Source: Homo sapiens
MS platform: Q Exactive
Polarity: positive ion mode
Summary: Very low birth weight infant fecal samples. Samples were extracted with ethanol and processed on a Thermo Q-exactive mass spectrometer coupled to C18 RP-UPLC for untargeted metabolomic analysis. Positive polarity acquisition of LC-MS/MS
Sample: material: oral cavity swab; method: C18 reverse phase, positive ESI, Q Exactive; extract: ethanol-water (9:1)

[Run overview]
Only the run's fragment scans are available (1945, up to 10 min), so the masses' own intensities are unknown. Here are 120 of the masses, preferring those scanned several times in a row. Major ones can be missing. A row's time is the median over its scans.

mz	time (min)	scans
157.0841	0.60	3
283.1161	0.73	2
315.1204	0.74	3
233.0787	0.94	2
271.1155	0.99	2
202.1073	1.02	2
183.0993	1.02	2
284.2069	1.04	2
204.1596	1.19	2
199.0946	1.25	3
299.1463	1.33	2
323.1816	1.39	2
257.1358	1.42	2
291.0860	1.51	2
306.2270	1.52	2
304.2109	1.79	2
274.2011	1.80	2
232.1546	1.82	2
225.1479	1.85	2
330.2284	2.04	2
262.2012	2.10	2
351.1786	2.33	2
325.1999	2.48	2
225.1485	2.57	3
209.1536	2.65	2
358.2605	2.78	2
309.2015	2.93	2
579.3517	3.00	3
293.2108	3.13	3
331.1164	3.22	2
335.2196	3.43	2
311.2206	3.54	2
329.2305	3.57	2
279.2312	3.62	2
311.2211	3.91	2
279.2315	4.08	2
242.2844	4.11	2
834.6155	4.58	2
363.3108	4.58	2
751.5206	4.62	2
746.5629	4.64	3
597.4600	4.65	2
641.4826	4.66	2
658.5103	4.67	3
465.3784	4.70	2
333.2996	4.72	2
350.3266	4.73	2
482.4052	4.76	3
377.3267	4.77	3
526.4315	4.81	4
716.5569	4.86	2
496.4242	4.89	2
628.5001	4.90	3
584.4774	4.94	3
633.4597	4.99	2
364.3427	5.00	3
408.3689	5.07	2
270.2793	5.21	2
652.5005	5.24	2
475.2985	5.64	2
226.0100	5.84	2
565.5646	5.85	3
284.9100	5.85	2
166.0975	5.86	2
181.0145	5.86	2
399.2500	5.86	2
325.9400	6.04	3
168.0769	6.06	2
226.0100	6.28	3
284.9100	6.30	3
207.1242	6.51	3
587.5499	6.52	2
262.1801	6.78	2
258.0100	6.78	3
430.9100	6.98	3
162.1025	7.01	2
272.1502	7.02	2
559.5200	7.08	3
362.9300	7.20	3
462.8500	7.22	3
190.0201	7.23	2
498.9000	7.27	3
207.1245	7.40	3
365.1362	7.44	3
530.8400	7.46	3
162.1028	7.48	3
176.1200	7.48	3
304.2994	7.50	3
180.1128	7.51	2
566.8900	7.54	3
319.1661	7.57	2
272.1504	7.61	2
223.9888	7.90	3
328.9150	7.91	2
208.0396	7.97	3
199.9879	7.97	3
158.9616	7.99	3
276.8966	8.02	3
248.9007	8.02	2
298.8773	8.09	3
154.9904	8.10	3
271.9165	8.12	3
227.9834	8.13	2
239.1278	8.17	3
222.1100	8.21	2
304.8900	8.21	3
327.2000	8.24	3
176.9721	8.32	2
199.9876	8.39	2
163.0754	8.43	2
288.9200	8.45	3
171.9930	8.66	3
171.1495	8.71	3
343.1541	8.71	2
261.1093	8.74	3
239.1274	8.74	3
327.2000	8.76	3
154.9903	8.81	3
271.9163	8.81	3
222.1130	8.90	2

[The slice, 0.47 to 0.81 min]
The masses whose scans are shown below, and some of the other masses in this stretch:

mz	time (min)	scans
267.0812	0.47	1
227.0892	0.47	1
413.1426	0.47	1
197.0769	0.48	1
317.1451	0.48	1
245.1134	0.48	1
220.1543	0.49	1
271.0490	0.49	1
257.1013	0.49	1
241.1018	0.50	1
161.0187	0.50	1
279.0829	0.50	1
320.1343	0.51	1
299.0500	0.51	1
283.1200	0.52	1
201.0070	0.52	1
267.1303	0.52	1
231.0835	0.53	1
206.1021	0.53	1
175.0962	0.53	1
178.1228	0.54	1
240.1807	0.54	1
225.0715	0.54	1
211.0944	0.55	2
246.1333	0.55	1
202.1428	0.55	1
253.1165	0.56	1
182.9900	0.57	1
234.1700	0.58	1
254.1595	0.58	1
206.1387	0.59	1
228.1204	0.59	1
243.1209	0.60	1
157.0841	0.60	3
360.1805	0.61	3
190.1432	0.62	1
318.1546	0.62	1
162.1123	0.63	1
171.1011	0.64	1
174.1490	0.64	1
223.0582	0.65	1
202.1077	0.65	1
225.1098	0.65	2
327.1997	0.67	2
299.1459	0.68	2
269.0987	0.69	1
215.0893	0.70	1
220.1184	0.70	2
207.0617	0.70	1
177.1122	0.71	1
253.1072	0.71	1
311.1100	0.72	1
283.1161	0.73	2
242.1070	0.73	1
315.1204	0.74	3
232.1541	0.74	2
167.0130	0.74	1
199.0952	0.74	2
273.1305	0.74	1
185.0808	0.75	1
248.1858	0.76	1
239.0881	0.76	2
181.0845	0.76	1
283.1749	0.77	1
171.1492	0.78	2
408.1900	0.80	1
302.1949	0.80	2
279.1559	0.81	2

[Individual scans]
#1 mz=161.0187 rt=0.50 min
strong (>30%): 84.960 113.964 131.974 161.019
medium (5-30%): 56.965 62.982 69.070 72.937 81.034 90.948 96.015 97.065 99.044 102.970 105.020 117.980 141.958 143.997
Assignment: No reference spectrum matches. Formula: undetermined.

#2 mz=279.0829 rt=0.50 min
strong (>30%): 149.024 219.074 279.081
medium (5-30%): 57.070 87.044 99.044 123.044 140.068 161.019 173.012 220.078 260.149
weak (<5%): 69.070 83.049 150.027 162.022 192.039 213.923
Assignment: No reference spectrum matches. Formula: undetermined. By mass alone: 87.044 C4H7O2+, 69.070 C5H9+, 57.070 C4H9+.

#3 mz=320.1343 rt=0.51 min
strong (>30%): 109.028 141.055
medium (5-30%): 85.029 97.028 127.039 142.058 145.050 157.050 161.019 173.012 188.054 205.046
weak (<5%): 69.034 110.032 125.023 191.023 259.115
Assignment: Ion C13H22NO8+, likely [M+NH4]+ of C13H18O8; structure open. (p = 0.98).
Peak assignments:
- 188.054 C7H10NO5+
- 157.050 C7H9O4+
- 145.050 C6H9O4+
- 141.055 C7H9O3+
- 127.039 C6H7O3+
- 109.028 C6H5O2+
- 97.028 C5H5O2+
- 85.029 C4H5O2+
- 69.034 C4H5O+
Ranked candidates for C13H18O8 [M+NH4]+:
- 0.26 Methoxybenzenediol + O-Hex, COc1cc(O)ccc1OC1OC(CO)C(O)C(O)C1O
- 0.13 COc1cc(O)cc(OC2OC(CO)C(O)C(O)C2O)c1
- 0.12 Tachioside, COc1cc(OC2OC(CO)C(O)C(O)C2O)ccc1O
- 0.07 COc1ccc(O)c(OC2OC(CO)C(O)C(O)C2O)c1
- 0.06 COc1c(O)cccc1OC1OC(CO)C(O)C(O)C1O
- 0.36 something else

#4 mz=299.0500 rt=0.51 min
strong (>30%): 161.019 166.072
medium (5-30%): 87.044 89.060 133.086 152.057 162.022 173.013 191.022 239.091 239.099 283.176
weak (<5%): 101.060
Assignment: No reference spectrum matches. Formula: undetermined. By mass alone: 89.060 C4H9O2+, 87.044 C4H7O2+. Often a marker: 89.060 (polyethylene glycol unit); isomers are possible.

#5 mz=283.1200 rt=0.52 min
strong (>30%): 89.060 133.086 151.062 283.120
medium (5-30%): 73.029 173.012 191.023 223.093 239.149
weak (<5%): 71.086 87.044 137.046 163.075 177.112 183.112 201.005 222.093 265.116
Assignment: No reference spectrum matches. Formula: undetermined. By mass alone: 89.060 C4H9O2+, 73.029 C3H5O2+. Often a marker: 89.060 (polyethylene glycol unit); isomers are possible.

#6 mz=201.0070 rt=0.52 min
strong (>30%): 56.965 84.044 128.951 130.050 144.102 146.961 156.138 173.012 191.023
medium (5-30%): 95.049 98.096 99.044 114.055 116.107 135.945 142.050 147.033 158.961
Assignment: Probably not a sample metabolite as such: iron adduct ion, FeC4H9N4O2+. (p = 0.95)

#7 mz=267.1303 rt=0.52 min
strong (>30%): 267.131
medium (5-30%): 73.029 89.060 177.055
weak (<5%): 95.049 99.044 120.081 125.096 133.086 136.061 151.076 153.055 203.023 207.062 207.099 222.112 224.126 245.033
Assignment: Tentative composition C11H20N2NaO4+. This ion alone may not settle the call. (p = 0.58).
Peak assignments:
- 267.131 C11H20N2NaO4+ (precursor)
- 224.126 C10H19NNaO3+ (HNCO lost)
- 207.099 C10H16NaO3+ (CH4N2O lost)
- 207.062 C9H12NaO4+ (C2H8N2 lost)
- 153.055 C8H9O3+
- 151.076 C9H11O2+
- 136.061 C4H10NO4+
- 133.086 C6H13O3+
- 125.096 C8H13O+
- 120.081 C8H10N+
- 99.044 C5H7O2+
- 95.049 C6H7O+
- 89.060 C4H9O2+
- 73.029 C3H5O2+

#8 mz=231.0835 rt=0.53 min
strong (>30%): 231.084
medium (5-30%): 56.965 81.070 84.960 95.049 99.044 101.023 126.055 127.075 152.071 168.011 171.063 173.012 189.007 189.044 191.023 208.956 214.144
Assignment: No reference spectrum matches. Formula: undetermined. Precursor loses C2H4O2 to 171.063. By mass alone: 81.070 C6H9+.

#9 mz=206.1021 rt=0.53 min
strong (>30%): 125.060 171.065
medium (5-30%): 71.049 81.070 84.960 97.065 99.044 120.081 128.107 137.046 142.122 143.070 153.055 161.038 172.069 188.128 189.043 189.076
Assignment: Composition C8H16NO5+; not identified further. (p = 1.00).
Peak assignments:
- 189.076 C8H13O5+ (NH3 lost)
- 171.065 C8H11O4+ (H2O + NH3 lost)
- 153.055 C8H9O3+ (2 H2O + NH3 lost)
- 143.070 C7H11O3+ (CH5NO2 lost)
- 125.060 C7H9O2+
- 99.044 C5H7O2+
- 97.065 C6H9O+
- 81.070 C6H9+
- 71.049 C4H7O+

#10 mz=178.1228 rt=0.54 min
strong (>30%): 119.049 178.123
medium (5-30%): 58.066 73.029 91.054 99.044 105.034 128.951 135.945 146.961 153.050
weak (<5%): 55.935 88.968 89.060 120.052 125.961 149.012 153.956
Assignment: Ion C11H16NO+, likely [M]+ of C11H16NO; structure open. (p = 0.81).
Peak assignments:
- 178.123 C11H16NO+ (precursor)
- 119.049 C8H7O+ (C3H9N lost)
- 105.034 C7H5O+ (C4H11N lost)
- 91.054 C7H7+ (C4H9NO lost)
- 58.066 C3H8N+
Ranked candidates for C11H16NO [M]+:
- 0.51 trimethyl(phenacyl)azanium, C[N+](C)(C)CC(=O)c1ccccc1
- 0.49 something else

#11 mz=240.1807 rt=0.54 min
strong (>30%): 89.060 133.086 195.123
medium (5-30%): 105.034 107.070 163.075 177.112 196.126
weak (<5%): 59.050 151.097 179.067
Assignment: [M+NH4]+ of C10H22O5, probably 3,6,9,12-Tetraoxatetradecan-1-ol, CCOCCOCCOCCOCCO. (p = 0.73).
Peak assignments:
- 195.123 C8H19O5+ (C2H7N lost)
- 177.112 C8H17O4+
- 151.097 C6H15O4+ (*OCCOCCOCCO)
- 107.070 C4H11O3+ (*OCCOCCO)
- 89.060 C4H9O2+
- 59.050 C3H7O+
Ranked candidates for C10H22O5 [M+NH4]+:
- 0.73 3,6,9,12-Tetraoxatetradecan-1-ol, CCOCCOCCOCCOCCO
- 0.27 something else

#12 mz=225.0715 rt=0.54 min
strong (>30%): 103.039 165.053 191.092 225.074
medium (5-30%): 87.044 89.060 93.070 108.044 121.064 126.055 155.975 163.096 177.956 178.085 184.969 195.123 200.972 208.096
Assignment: Tentative composition C9H14NaO5+. (p = 0.70).
Peak assignments:
- 225.074 C9H14NaO5+ (precursor)
- 165.053 C7H10NaO3+ (C2H4O2 lost)
- 121.064 C8H9O+
- 103.039 C4H7O3+
- 93.070 C7H9+
- 89.060 C4H9O2+
- 87.044 C4H7O2+

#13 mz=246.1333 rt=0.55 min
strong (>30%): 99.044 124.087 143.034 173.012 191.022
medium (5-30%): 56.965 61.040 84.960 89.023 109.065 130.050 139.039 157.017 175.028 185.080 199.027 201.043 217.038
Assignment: Composition C11H20NO5+; not identified further. A better scan would help confirm this.

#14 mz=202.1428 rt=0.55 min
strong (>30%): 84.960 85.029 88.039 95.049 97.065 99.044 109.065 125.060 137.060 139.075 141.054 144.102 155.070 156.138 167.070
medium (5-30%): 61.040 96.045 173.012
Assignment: Ion C10H20NO3+, likely [M+H]+ of C10H19NO3; structure open. (p = 0.96).
Peak assignments:
- 156.138 C9H18NO+ (CH2O2 lost)
- 144.102 C7H14NO2+ (C3H6O lost)
- 139.075 C8H11O2+
- 125.060 C7H9O2+
- 109.065 C7H9O+
- 99.044 C5H7O2+
- 97.065 C6H9O+
- 96.045 C5H6NO+
- 95.049 C6H7O+
- 88.039 C3H6NO2+
- 85.029 C4H5O2+
Ranked candidates for C10H19NO3 [M+H]+:
- 0.19 CC(=O)CCNC(CC(C)C)C(=O)O (in silico)
- 0.04 N-(5-Methyl-3-oxohexyl)alanine, CC(C)CC(=O)CCNC(C)C(=O)O
- 0.77 something else

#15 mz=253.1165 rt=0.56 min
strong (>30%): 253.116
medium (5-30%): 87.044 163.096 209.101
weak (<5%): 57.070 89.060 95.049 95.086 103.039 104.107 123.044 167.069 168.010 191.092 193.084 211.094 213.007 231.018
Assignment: Tentative composition C12H17N2O4+. A better scan would help confirm this.

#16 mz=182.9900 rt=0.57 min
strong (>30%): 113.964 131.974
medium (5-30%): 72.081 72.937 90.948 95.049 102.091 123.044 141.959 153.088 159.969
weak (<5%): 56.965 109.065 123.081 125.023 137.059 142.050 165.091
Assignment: Reads as inorganic or metal-containing ion. A better scan would help confirm this. (p = 0.78)

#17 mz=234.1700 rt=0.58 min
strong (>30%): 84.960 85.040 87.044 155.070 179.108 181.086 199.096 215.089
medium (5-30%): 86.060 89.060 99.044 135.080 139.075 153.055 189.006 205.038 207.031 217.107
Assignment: Tentative composition C11H24NO4+. A better scan would help confirm this. Much of the strong signal is not assigned to this ion.

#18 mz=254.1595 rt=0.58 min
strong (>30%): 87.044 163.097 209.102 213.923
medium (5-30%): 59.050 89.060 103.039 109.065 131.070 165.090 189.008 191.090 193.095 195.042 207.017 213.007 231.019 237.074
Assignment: Ion C10H24NO6+, likely [M+NH4]+ of C10H20O6; structure open. (p = 0.82).
Peak assignments:
- 209.102 C8H17O6+ (C2H7N lost)
- 191.090 C8H15O5+
- 163.097 C7H15O4+ (C3H9NO2 lost)
- 131.070 C6H11O3+
- 109.065 C7H9O+
- 103.039 C4H7O3+
- 89.060 C4H9O2+
- 87.044 C4H7O2+
- 59.050 C3H7O+

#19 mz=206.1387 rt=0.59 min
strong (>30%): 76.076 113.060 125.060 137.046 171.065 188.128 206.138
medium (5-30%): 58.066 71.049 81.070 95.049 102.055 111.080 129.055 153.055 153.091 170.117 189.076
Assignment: Likely Dexpanthenol, CC(C)(CO)C(O)C(=O)NCCCO or a close isomer (C9H19NO4, [M+H]+). (p = 0.76).
Peak assignments:
- 206.138 C9H20NO4+ (precursor)
- 188.128 C9H18NO3+ (H2O lost)
- 170.117 C9H16NO2+ (2 H2O lost)
- 153.091 C9H13O2+ (2 H2O + NH3 lost)
- 129.055 C6H9O3+
- 125.060 C7H9O2+
- 113.060 C6H9O2+
- 111.080 C7H11O+
- 102.055 C4H8NO2+
- 95.049 C6H7O+
- 81.070 C6H9+
- 76.076 C3H10NO+
- 71.049 C4H7O+
- 58.066 C3H8N+
Ranked candidates for C9H19NO4 [M+H]+:
- 0.49 Dexpanthenol, CC(C)(CO)C(O)C(=O)NCCCO
- 0.04 2,4-dihydroxy-N-(3-hydroxypropyl)-2,3-dimethylbutanamide, CC(CO)C(C)(O)C(=O)NCCCO
- 0.03 CC(C)(CO)C(O)C(=O)OCCCN (in silico)
- 0.44 something else

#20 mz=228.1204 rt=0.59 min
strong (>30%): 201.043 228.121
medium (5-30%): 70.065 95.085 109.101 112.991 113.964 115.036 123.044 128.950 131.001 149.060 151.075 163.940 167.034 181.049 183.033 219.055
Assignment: Appears at about the same time as scan 19, and together they fit one molecule, C9H19NO4, as [M+H]+ there and [M+Na]+ here. That would make the ion C9H19NNaO4+.

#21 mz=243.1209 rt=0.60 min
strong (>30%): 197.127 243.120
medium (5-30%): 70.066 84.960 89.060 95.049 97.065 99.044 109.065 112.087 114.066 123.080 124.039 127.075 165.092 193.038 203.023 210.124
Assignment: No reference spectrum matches. Formula: undetermined. By mass alone: 89.060 C4H9O2+, 70.066 C4H8N+. Often a marker: 89.060 (polyethylene glycol unit), 70.066 (proline immonium); isomers are possible.

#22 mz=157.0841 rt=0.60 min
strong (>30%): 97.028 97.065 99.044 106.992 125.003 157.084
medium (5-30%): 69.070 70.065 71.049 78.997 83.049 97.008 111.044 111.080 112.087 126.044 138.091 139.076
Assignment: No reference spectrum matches. Formula: undetermined.

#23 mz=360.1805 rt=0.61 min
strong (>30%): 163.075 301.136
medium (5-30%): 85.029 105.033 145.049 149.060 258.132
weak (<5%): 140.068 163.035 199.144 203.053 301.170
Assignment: Composition C20H26NO5+; not identified further.

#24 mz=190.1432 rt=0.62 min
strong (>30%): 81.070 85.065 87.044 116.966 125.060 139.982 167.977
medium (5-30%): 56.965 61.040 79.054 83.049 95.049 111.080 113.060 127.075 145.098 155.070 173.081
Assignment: Ion C9H20NO3+, likely [M+NH4]+ of C9H16O3; structure open. Much of the strong signal is not assigned to this ion.

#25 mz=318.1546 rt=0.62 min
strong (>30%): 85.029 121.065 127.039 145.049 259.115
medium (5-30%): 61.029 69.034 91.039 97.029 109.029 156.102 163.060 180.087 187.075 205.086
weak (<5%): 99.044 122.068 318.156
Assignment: Composition C14H24NO7+; not identified further. (p = 1.00).
Peak assignments:
- 318.156 C14H24NO7+ (precursor)
- 205.086 C12H13O3+
- 187.075 C12H11O2+
- 180.087 C6H14NO5+
- 163.060 C6H11O5+
- 156.102 C8H14NO2+
- 145.049 C6H9O4+
- 127.039 C6H7O3+
- 121.065 C8H9O+
- 109.029 C6H5O2+
- 97.029 C5H5O2+
- 91.039 C3H7O3+
- 85.029 C4H5O2+
- 69.034 C4H5O+
- 61.029 C2H5O2+

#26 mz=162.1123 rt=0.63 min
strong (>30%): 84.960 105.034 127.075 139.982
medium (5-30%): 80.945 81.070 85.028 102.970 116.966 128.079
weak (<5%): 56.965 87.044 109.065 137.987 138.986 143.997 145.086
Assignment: Ion C7H16NO3+, likely [M+NH4]+ of C7H12O3; structure open. Much of the strong signal is not assigned to this ion.

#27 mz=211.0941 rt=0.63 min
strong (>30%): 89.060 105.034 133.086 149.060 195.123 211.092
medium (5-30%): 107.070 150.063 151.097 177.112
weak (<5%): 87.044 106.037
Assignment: Ion C9H16NaO4+, likely [M+Na]+ of C9H16O4; structure open. This ion alone may not settle the call. (p = 0.79).
Peak assignments:
- 211.092 C9H16NaO4+ (precursor)
- 151.097 C6H15O4+ (C3HNa lost)
- 133.086 C6H13O3+ (C3H3NaO lost)
- 107.070 C4H11O3+
- 105.034 C7H5O+
- 89.060 C4H9O2+
- 87.044 C4H7O2+

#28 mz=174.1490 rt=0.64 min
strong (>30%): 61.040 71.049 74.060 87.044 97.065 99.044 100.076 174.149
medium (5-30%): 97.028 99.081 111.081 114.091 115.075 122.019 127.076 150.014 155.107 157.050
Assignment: Composition C9H20NO2+; not identified further. (p = 1.00).
Peak assignments:
- 174.149 C9H20NO2+ (precursor)
- 115.075 C6H11O2+ (C3H9N lost)
- 111.081 C7H11O+
- 99.081 C6H11O+ (C3H9NO lost)
- 97.065 C6H9O+
- 87.044 C4H7O2+ (C5H13N lost)
- 71.049 C4H7O+

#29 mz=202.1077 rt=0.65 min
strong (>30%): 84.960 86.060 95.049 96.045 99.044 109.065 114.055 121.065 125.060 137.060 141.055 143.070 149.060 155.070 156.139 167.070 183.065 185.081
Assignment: Tentative composition C9H16NO4+. May be an in-source fragment. (p = 0.76).
Peak assignments:
- 185.081 C9H13O4+ (NH3 lost)
- 167.070 C9H11O3+ (H2O + NH3 lost)
- 155.070 C8H11O3+ (CH5NO lost)
- 149.060 C9H9O2+ (2 H2O + NH3 lost)
- 143.070 C7H11O3+ (C2H5NO lost)
- 141.055 C7H9O3+ (C2H7NO lost)
- 137.060 C8H9O2+
- 125.060 C7H9O2+ (C2H7NO2 lost)
- 121.065 C8H9O+
- 109.065 C7H9O+ (C2H7NO3 lost)
- 99.044 C5H7O2+
- 95.049 C6H7O+

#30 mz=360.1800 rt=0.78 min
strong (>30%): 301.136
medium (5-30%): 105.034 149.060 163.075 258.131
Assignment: Composition C20H26NO5+; not identified further. A better scan would help confirm this. Much of the strong signal is not assigned to this ion.

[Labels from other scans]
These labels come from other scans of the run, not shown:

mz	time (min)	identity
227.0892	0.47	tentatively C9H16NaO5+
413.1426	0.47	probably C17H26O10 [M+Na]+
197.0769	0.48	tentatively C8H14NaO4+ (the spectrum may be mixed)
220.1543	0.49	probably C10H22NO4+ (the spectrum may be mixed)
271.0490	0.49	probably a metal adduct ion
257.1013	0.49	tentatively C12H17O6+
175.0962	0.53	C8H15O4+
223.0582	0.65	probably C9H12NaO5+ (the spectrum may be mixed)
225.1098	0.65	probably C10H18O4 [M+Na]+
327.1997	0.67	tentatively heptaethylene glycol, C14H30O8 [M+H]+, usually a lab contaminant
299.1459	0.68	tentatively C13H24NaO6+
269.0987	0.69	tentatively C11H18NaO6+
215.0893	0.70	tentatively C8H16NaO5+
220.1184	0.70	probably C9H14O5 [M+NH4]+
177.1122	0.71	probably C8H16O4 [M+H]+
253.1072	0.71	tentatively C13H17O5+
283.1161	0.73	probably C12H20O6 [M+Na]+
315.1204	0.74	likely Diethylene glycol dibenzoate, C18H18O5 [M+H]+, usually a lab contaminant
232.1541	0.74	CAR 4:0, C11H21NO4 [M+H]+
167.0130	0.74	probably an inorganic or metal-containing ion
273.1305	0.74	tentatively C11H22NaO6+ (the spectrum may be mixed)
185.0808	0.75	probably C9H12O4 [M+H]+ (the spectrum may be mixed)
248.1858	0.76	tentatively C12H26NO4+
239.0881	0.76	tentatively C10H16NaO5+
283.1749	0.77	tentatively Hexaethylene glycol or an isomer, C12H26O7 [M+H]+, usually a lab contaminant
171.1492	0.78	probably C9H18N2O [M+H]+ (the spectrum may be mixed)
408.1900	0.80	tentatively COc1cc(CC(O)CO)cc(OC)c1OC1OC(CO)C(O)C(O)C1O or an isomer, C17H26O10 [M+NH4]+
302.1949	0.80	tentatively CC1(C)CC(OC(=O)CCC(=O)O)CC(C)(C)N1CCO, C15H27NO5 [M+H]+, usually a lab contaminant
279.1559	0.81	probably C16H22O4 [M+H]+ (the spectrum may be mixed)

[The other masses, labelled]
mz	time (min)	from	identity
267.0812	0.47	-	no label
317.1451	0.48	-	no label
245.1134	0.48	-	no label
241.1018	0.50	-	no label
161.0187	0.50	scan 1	no label
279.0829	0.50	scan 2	no label
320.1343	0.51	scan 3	probably C13H18O8 [M+NH4]+
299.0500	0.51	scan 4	no label
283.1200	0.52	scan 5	no label
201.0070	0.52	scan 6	probably an iron adduct ion
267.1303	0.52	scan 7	tentatively C11H20N2NaO4+
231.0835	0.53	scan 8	no label
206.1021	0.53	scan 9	C8H16NO5+
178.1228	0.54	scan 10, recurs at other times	probably C11H16NO [M]+ (perhaps background, or a peak's tail)
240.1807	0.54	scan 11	likely 3,6,9,12-Tetraoxatetradecan-1-ol, C10H22O5 [M+NH4]+, usually a lab contaminant
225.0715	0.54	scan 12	tentatively C9H14NaO5+
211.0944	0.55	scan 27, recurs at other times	probably C9H16O4 [M+Na]+ (perhaps background, or a peak's tail)
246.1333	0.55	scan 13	probably C11H20NO5+
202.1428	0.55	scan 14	probably C10H19NO3 [M+H]+
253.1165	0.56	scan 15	tentatively C12H17N2O4+
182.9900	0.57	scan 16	probably an inorganic or metal-containing ion
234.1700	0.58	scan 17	tentatively C11H24NO4+ (the spectrum may be mixed)
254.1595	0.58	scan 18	probably C10H20O6 [M+NH4]+
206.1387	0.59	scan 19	likely Dexpanthenol or an isomer, C9H19NO4 [M+H]+
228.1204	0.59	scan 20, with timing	probably [M+Na]+ of the molecule that gives 206.1387 (likely Dexpanthenol or an isomer)
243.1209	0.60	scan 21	no label
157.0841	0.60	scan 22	no label
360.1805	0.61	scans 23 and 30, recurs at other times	probably C20H26NO5+ (perhaps background, or a peak's tail)
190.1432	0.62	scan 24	probably C9H16O3 [M+NH4]+ (the spectrum may be mixed)
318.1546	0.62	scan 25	C14H24NO7+
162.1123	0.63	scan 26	probably C7H12O3 [M+NH4]+ (the spectrum may be mixed)
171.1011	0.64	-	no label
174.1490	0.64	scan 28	C9H20NO2+
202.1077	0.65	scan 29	tentatively C9H16NO4+
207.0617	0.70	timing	probably [M+Na]+ of the molecule that gives 185.0808 (C9H12O4)
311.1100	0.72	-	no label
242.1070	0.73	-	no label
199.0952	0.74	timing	probably [M+Na]+ of the molecule that gives 177.1122 (C8H16O4)
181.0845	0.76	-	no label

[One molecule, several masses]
- At 0.59 min, 2 masses probably come from one molecule, likely Dexpanthenol or an isomer (C9H19NO4): 206.1387 [M+H]+ and 228.1204 [M+Na]+.
- At 0.71 min, 2 masses probably come from one molecule, C8H16O4: 177.1122 [M+H]+ and 199.0952 [M+Na]+.
- At 0.75 min, 2 masses probably come from one molecule, C9H12O4: 185.0808 [M+H]+ and 207.0617 [M+Na]+.